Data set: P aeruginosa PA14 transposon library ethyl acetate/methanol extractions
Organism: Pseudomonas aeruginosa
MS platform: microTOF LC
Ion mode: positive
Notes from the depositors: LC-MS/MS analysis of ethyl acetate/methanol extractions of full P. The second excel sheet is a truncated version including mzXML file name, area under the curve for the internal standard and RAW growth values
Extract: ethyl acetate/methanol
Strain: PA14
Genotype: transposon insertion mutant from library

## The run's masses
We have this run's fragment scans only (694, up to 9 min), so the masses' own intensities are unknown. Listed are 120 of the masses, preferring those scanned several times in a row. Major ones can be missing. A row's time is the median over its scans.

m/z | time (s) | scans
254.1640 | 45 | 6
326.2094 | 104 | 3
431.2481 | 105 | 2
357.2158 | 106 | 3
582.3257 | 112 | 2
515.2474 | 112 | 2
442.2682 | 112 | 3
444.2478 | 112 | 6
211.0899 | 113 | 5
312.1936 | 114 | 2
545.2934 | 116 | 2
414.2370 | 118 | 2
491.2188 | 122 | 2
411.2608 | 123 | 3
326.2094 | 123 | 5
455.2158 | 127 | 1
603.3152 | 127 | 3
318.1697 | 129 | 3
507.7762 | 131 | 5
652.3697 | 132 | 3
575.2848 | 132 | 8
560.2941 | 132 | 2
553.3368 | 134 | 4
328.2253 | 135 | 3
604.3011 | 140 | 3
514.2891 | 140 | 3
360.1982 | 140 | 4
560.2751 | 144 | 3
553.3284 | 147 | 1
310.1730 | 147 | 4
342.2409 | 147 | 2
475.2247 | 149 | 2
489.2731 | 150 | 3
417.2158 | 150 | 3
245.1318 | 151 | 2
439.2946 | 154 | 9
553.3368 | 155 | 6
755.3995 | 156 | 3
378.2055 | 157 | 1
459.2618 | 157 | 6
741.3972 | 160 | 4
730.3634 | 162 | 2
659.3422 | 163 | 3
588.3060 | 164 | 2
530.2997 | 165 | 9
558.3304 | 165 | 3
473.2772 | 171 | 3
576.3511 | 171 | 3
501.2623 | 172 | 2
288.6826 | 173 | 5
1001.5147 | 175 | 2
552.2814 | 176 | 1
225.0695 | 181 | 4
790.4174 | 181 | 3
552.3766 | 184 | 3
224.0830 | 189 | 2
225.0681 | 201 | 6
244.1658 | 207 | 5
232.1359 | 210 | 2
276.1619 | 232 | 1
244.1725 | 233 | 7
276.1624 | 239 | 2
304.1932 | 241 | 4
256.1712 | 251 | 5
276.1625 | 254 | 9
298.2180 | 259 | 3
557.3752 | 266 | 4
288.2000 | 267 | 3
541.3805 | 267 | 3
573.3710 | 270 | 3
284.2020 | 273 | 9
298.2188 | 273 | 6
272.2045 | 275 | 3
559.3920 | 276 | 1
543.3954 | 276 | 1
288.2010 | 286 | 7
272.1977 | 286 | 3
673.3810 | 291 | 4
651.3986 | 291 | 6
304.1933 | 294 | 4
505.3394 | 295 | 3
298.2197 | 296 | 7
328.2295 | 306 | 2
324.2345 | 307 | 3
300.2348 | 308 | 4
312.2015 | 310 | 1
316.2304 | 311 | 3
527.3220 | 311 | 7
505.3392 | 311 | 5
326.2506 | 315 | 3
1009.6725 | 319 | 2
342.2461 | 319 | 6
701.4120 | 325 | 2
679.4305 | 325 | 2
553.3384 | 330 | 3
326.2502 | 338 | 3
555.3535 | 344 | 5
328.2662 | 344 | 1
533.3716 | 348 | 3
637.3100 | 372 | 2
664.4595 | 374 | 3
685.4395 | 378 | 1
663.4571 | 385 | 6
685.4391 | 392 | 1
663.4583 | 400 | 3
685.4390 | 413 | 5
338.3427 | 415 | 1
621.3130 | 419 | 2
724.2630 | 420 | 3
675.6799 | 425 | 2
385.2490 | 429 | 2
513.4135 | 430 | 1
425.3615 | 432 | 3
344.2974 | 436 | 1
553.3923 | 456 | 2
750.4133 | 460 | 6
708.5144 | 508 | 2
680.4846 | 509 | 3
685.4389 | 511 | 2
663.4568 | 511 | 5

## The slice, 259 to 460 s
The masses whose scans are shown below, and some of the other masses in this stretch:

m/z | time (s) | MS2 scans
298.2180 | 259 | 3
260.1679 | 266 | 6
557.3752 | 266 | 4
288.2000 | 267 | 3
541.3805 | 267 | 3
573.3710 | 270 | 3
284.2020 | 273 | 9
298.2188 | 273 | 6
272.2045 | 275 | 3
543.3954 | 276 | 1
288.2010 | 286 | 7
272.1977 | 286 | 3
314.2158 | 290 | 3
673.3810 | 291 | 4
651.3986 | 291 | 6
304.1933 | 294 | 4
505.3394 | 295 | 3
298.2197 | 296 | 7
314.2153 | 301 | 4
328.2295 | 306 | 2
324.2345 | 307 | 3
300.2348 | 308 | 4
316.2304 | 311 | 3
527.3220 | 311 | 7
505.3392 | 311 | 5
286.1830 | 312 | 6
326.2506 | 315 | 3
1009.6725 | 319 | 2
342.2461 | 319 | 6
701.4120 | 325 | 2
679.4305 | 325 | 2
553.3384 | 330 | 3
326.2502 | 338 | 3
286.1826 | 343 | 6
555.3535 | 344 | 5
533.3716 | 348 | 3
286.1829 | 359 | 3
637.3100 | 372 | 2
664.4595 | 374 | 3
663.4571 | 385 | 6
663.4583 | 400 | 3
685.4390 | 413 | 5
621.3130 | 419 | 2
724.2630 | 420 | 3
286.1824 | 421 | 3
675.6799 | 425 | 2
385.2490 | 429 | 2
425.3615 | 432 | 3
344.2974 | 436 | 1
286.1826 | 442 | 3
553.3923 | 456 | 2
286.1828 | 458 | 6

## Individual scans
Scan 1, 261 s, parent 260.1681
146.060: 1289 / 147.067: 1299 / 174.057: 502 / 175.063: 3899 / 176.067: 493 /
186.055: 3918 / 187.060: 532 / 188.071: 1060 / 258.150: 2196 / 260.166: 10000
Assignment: Ion C16H22NO2+, likely [M+H]+ of C16H21NO2; structure open. Estimated probability 0.76.
Peak formulas, by exact mass: 146.060: C9H8NO+ (loss of C7H14O); 174.057: C10H8NO2+ (loss of C6H14); 188.071: C11H10NO2+ (loss of C5H12); 260.166: C16H22NO2+ precursor
Structure candidates for C16H21NO2 [M+H]+, most likely first: 2-heptyl-3-hydroxy-4(1H)-Quinolone, CCCCCCCc1nc2ccccc2c(O)c1O: 38%; none of these: 62%

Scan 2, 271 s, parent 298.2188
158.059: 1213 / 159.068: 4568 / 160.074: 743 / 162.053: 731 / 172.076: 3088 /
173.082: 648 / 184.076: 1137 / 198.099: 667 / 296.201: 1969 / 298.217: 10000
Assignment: Ion C20H28NO+, likely [M+H]+ of C20H27NO; structure open. Estimated probability 0.91. Likely class: Quinolines and derivatives.
Peak formulas, by exact mass: 158.059: C10H8NO+ (loss of C10H20); 172.076: C11H10NO+ (loss of C9H18); 184.076: C12H10NO+ (loss of C8H18); 298.217: C20H28NO+ precursor
Structure candidates for C20H27NO [M+H]+, most likely first: 2-[(Z)-undec-4-enyl]-1H-quinolin-4-one, CCCCCCC=CCCCc1cc(=O)c2ccccc2[nH]1: 26%; 3-ethyl-2-non-1-enyl-1H-quinolin-4-one, CCCCCCCC=Cc1[nH]c2ccccc2c(=O)c1CC: 3%; none of these: 71%

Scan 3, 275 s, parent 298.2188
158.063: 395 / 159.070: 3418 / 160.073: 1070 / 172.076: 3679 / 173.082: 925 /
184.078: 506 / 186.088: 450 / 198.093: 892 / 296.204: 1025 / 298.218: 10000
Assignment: Tentatively CCCCCCCCC=CCc1cc(=O)c2ccccc2[nH]1 or a related isomer (C20H27NO, [M+H]+). Estimated probability 0.50. Likely class: Quinolines and derivatives.
Peak formulas, by exact mass: 172.076: C11H10NO+ (loss of C9H18); 184.078: C12H10NO+ (loss of C8H18); 198.093: C13H12NO+ (loss of C7H16); 298.218: C20H28NO+ precursor

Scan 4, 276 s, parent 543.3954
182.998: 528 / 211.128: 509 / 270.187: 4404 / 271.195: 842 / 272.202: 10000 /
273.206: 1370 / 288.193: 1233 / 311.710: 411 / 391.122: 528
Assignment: Ion formula probably C36H51N2O2+. Estimated probability 0.77.
Peak formulas, by exact mass: 270.187: C18H24NO+; 272.202: C18H26NO+; 288.193: C18H26NO2+

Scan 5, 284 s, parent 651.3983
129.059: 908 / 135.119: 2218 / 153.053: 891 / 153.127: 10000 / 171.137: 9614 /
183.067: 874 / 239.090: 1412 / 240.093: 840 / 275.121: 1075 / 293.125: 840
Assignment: Ion C32H59O13+, likely [M+H]+ of C32H58O13; structure open. Estimated probability 0.91. Likely class: Fatty Acyls.
Peak formulas, by exact mass: 153.053: C8H9O3+; 153.127: C10H17O+; 171.137: C10H19O2+; 183.067: C9H11O4+; 239.090: C12H15O5+; 293.125: C12H21O8+
Structure candidates for C32H58O13 [M+H]+, most likely first: Rha-Rha-C10-C10, CCCCCCCC(CC(=O)O)OC(=O)CC(CCCCCCC)OC1OC(C)C(O)C(O)C1OC1OC(C)C(O)C(O)C1O: 49%; CCCCCCCC(CC(=O)O)OC(=O)CC(CCCCCCC)OC1OC(C)C(O)C(OC2OC(C)C(O)C(O)C2O)C1O: 10%; none of these: 41%

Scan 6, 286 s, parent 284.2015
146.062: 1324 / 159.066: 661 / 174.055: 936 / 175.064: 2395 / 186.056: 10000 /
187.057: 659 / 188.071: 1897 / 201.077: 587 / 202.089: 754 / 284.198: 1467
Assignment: Likely calcium adduct ion: CaC13H30N3O+. Estimated probability 0.91.

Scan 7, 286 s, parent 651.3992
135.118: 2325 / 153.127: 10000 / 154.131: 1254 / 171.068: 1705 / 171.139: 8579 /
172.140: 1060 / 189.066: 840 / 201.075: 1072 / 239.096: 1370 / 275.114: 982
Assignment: Ion C32H59O13+, likely [M+H]+ of C32H58O13; structure open. Estimated probability 0.95. Likely class: Fatty Acyls.
Peak formulas, by exact mass: 135.118: C10H15+; 153.127: C10H17O+; 171.139: C10H19O2+; 201.075: C9H13O5+; 275.114: C12H19O7+
Structure candidates for C32H58O13 [M+H]+, most likely first: Rha-Rha-C10-C10, CCCCCCCC(CC(=O)O)OC(=O)CC(CCCCCCC)OC1OC(C)C(O)C(O)C1OC1OC(C)C(O)C(O)C1O: 50%; CCCCCCCC(CC(=O)O)OC(=O)CC(CCCCCCC)OC1OC(C)C(O)C(OC2OC(C)C(O)C(O)C2O)C1O: 8%; none of these: 42%

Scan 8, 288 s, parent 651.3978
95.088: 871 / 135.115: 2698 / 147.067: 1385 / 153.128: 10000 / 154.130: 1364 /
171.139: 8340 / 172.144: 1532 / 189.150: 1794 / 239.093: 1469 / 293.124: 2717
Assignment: Ion C32H59O13+, likely [M+H]+ of C32H58O13; structure open. Estimated probability 0.96. Likely class: Fatty Acyls.
Peak formulas, by exact mass: 135.115: C10H15+; 153.128: C10H17O+; 171.139: C10H19O2+; 189.150: C10H21O3+; 239.093: C12H15O5+; 293.124: C12H21O8+
Structure candidates for C32H58O13 [M+H]+, most likely first: Rha-Rha-C10-C10, CCCCCCCC(CC(=O)O)OC(=O)CC(CCCCCCC)OC1OC(C)C(O)C(O)C1OC1OC(C)C(O)C(O)C1O: 49%; CCCCCCCC(CC(=O)O)OC(=O)CC(CCCCCCC)OC1OC(C)C(O)C(OC2OC(C)C(O)C(O)C2O)C1O: 10%; none of these: 41%

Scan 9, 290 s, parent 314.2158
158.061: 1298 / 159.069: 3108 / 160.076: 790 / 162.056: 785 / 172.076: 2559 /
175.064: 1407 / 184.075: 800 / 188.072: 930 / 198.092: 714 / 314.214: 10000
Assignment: Ion C20H28NO2+, likely [M+H]+ of C20H27NO2; structure open. Estimated probability 0.92. Likely class: Quinolines and derivatives.
Peak formulas, by exact mass: 158.061: C10H8NO+ (loss of C10H20O); 160.076: C10H10NO+ (loss of C10H18O); 162.056: C9H8NO2+ (loss of C11H20); 172.076: C11H10NO+ (loss of C9H18O); 184.075: C12H10NO+ (loss of C8H18O); 188.072: C11H10NO2+ (loss of C9H18); 198.092: C13H12NO+ (loss of C7H16O); 314.214: C20H28NO2+ precursor

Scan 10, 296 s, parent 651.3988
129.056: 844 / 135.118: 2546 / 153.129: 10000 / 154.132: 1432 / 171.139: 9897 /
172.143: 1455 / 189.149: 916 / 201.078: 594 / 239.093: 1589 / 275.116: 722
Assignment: The ion is C32H59O13+. Estimated probability 1.00. Likely class: Fatty Acyls.
Peak formulas, by exact mass: 129.056: C6H9O3+; 135.118: C10H15+; 153.129: C10H17O+; 171.139: C10H19O2+; 189.149: C10H21O3+; 239.093: C12H15O5+

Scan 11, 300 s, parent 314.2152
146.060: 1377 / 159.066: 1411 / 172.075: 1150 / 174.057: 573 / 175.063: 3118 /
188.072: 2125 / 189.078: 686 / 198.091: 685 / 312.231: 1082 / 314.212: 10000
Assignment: Ion C20H28NO2+, likely [M+H]+ of C20H27NO2; structure open. Estimated probability 0.95. Likely class: Quinolines and derivatives.
Peak formulas, by exact mass: 146.060: C9H8NO+ (loss of C11H20O); 172.075: C11H10NO+ (loss of C9H18O); 188.072: C11H10NO2+ (loss of C9H18); 198.091: C13H12NO+ (loss of C7H16O); 314.212: C20H28NO2+ precursor
Structure candidates for C20H27NO2 [M+H]+, most likely first: CCCCCCCCCC=Cc1cc(=O)c2ccccc2n1O (in silico): 15%; none of these: 85%

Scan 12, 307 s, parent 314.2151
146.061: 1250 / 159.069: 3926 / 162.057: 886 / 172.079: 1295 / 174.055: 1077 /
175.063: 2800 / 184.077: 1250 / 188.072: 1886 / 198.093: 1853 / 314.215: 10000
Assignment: Ion C20H28NO2+, likely [M+H]+ of C20H27NO2; structure open. Estimated probability 0.93. Likely class: Quinolines and derivatives.
Peak formulas, by exact mass: 146.061: C9H8NO+ (loss of C11H20O); 162.057: C9H8NO2+ (loss of C11H20); 174.055: C10H8NO2+ (loss of C10H20); 184.077: C12H10NO+ (loss of C8H18O); 188.072: C11H10NO2+ (loss of C9H18); 198.093: C13H12NO+ (loss of C7H16O); 314.215: C20H28NO2+ precursor
Structure candidates for C20H27NO2 [M+H]+, most likely first: CCCCCCCCCC=Cc1cc(=O)c2ccccc2n1O (in silico): 15%; none of these: 85%

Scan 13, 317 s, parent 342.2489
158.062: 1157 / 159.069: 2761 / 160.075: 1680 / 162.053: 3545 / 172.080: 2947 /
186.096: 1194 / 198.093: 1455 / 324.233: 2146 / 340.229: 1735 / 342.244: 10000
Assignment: Ion C22H32NO2+, likely [M+H]+ of C22H31NO2; structure open. Estimated probability 0.92. Likely class: Quinolines and derivatives.
Peak formulas, by exact mass: 158.062: C10H8NO+ (loss of C12H24O); 160.075: C10H10NO+ (loss of C12H22O); 162.053: C9H8NO2+ (loss of C13H24); 198.093: C13H12NO+ (loss of C9H20O); 324.233: C22H30NO+ (loss of H2O); 342.244: C22H32NO2+ precursor

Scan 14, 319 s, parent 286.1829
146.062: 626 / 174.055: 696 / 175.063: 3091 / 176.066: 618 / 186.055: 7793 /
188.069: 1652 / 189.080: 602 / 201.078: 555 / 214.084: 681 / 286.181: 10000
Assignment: Ion C18H24NO2+, likely [M+H]+ of C18H23NO2; structure open. Estimated probability 0.94. Likely class: Quinolines and derivatives.
Peak formulas, by exact mass: 174.055: C10H8NO2+ (loss of C8H16); 186.055: C11H8NO2+ (loss of C7H16); 188.069: C11H10NO2+ (loss of C7H14); 286.181: C18H24NO2+ precursor

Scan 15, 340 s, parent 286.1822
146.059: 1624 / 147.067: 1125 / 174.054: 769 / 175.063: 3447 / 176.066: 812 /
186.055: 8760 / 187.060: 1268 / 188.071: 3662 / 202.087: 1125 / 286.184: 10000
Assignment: Ion C18H24NO2+, likely [M+H]+ of C18H23NO2; structure open. Estimated probability 0.93. Likely class: Quinolines and derivatives.
Peak formulas, by exact mass: 146.059: C9H8NO+ (loss of C9H16O); 174.054: C10H8NO2+ (loss of C8H16); 186.055: C11H8NO2+ (loss of C7H16); 188.071: C11H10NO2+ (loss of C7H14); 202.087: C12H12NO2+ (loss of C6H12); 286.184: C18H24NO2+ precursor

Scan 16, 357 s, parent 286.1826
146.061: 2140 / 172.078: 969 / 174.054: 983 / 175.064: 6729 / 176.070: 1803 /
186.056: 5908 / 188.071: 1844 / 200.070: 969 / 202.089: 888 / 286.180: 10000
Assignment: Ion C18H24NO2+, likely [M+H]+ of C18H23NO2; structure open. Estimated probability 0.91. Likely class: Quinolines and derivatives.
Peak formulas, by exact mass: 146.061: C9H8NO+ (loss of C9H16O); 172.078: C11H10NO+ (loss of C7H14O); 174.054: C10H8NO2+ (loss of C8H16); 186.056: C11H8NO2+ (loss of C7H16); 188.071: C11H10NO2+ (loss of C7H14); 200.070: C12H10NO2+ (loss of C6H14); 286.180: C18H24NO2+ precursor

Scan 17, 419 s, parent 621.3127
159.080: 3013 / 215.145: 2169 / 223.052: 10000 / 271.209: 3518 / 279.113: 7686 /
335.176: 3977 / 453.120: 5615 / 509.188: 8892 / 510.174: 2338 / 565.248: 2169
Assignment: Ion C33H51O7P2+, likely [M+H]+ of C33H50O7P2; structure open. Estimated probability 0.92.
Peak formulas, by exact mass: 159.080: C11H11O+; 215.145: C15H19O+; 271.209: C19H27O+; 453.120: C21H27O7P2+ (loss of C12H24); 509.188: C25H35O7P2+ (loss of C8H16); 565.248: C29H43O7P2+ (loss of C4H8)
Structure candidates for C33H50O7P2 [M+H]+, most likely first: CC(C)(C)c1ccc(OP2OCC3(CO2)COP(=O)(Oc2ccc(C(C)(C)C)cc2C(C)(C)C)OC3)c(C(C)(C)C)c1: 45%; none of these: 55%

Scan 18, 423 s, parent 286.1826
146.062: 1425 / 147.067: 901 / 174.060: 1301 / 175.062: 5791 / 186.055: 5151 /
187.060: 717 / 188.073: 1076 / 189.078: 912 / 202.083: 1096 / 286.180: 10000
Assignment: Ion C18H24NO2+, likely [M+H]+ of C18H23NO2; structure open. Estimated probability 0.94. Likely class: Quinolines and derivatives.
Peak formulas, by exact mass: 186.055: C11H8NO2+ (loss of C7H16); 286.180: C18H24NO2+ precursor

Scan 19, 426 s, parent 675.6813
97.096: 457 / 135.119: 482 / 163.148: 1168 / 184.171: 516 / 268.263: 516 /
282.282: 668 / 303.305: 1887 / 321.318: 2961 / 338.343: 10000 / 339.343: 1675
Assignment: The ion is C44H87N2O2+. Estimated probability 0.99. Likely class: Fatty Acyls.
Peak formulas, by exact mass: 163.148: C12H19+; 184.171: C11H22NO+; 268.263: C17H34NO+; 282.282: C18H36NO+; 303.305: C22H39+; 321.318: C22H41O+; 338.343: C22H44NO+

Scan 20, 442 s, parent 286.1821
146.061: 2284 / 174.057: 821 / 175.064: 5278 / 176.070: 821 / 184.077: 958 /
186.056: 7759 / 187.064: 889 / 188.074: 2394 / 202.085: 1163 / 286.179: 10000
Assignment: Ion C18H24NO2+, likely [M+H]+ of C18H23NO2; structure open. Estimated probability 0.93. Likely class: Quinolines and derivatives.
Peak formulas, by exact mass: 146.061: C9H8NO+ (loss of C9H16O); 174.057: C10H8NO2+ (loss of C8H16); 184.077: C12H10NO+ (loss of C6H14O); 186.056: C11H8NO2+ (loss of C7H16); 202.085: C12H12NO2+ (loss of C6H12); 286.179: C18H24NO2+ precursor

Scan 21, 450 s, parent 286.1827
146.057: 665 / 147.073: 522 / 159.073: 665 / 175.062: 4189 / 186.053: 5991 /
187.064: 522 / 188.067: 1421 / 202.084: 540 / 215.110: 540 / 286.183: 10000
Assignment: Ion C18H24NO2+, likely [M+H]+ of C18H23NO2; structure open. Estimated probability 0.91. Likely class: Quinolines and derivatives.
Peak formulas, by exact mass: 186.053: C11H8NO2+ (loss of C7H16); 202.084: C12H12NO2+ (loss of C6H12); 286.183: C18H24NO2+ precursor

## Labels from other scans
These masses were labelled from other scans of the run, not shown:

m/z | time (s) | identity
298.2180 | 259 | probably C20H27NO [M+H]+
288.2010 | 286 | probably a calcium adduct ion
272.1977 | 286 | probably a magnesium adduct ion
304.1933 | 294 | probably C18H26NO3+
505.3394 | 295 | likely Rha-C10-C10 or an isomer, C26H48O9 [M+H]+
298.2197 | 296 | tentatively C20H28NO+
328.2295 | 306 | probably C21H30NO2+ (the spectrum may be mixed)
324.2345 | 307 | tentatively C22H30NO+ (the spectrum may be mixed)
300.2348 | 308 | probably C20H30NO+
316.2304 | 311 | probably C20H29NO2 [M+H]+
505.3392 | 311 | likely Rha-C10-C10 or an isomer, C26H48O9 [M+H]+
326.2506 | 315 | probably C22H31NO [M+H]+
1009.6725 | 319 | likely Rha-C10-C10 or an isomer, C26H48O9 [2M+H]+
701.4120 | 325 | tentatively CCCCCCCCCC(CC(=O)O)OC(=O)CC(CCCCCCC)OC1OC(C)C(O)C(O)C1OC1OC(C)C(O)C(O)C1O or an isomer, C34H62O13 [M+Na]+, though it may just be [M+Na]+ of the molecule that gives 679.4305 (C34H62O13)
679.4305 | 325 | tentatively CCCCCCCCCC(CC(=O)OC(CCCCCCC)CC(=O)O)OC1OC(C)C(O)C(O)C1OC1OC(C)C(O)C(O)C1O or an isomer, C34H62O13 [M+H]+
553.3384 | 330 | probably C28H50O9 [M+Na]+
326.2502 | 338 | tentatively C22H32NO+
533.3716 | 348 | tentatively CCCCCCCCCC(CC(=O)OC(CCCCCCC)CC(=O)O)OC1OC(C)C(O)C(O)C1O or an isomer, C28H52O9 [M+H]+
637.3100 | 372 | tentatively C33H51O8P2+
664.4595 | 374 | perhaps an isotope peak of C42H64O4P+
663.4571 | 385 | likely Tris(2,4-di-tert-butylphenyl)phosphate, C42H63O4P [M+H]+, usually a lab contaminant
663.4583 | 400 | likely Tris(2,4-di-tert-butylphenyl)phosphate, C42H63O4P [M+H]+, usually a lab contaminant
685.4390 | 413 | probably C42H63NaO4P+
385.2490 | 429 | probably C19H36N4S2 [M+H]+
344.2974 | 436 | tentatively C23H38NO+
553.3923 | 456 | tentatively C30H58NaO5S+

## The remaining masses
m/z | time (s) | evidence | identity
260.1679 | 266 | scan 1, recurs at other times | probably C16H21NO2 [M+H]+ (perhaps background, or a peak's tail)
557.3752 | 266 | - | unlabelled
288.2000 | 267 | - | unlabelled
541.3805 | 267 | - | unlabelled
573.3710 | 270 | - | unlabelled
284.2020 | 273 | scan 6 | probably a calcium adduct ion
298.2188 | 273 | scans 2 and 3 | tentatively CCCCCCCCC=CCc1cc(=O)c2ccccc2[nH]1 or an isomer, C20H27NO [M+H]+
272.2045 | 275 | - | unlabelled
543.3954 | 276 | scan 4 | tentatively C36H51N2O2+
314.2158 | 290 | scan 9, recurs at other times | probably C20H27NO2 [M+H]+ (perhaps background, or a peak's tail)
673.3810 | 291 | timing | probably [M+Na]+ of the molecule that gives 651.3986 (C32H58O13)
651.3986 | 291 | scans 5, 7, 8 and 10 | probably C32H58O13 [M+H]+
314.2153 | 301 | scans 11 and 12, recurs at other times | probably C20H27NO2 [M+H]+ (perhaps background, or a peak's tail)
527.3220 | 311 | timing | probably [M+Na]+ of the molecule that gives 505.3392 (likely Rha-C10-C10 or an isomer)
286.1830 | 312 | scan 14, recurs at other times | probably C18H23NO2 [M+H]+ (perhaps background, or a peak's tail)
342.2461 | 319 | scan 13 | probably C22H31NO2 [M+H]+
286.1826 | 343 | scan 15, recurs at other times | probably C18H23NO2 [M+H]+ (perhaps background, or a peak's tail)
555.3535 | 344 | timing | probably [M+Na]+ of the molecule that gives 533.3716 (C28H52O9)
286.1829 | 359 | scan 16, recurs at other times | probably C18H23NO2 [M+H]+ (perhaps background, or a peak's tail)
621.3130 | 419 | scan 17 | probably C33H50O7P2 [M+H]+
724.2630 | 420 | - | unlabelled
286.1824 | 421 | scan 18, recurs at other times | probably C18H23NO2 [M+H]+ (perhaps background, or a peak's tail)
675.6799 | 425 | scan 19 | C44H87N2O2+
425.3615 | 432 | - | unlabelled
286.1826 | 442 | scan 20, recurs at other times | probably C18H23NO2 [M+H]+ (perhaps background, or a peak's tail)
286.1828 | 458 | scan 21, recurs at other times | probably C18H23NO2 [M+H]+ (perhaps background, or a peak's tail)

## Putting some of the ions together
- At 291 s, 2 masses probably come from one molecule, C32H58O13: 651.3986 [M+H]+ and 673.3810 [M+Na]+.
- At 311 s, 2 masses probably come from one molecule, likely Rha-C10-C10 or an isomer (C26H48O9): 505.3392 [M+H]+ and 527.3220 [M+Na]+.
- At 348 s, 2 masses probably come from one molecule, tentatively CCCCCCCCCC(CC(=O)OC(CCCCCCC)CC(=O)O)OC1OC(C)C(O)C(O)C1O or an isomer (C28H52O9): 533.3716 [M+H]+ and 555.3535 [M+Na]+.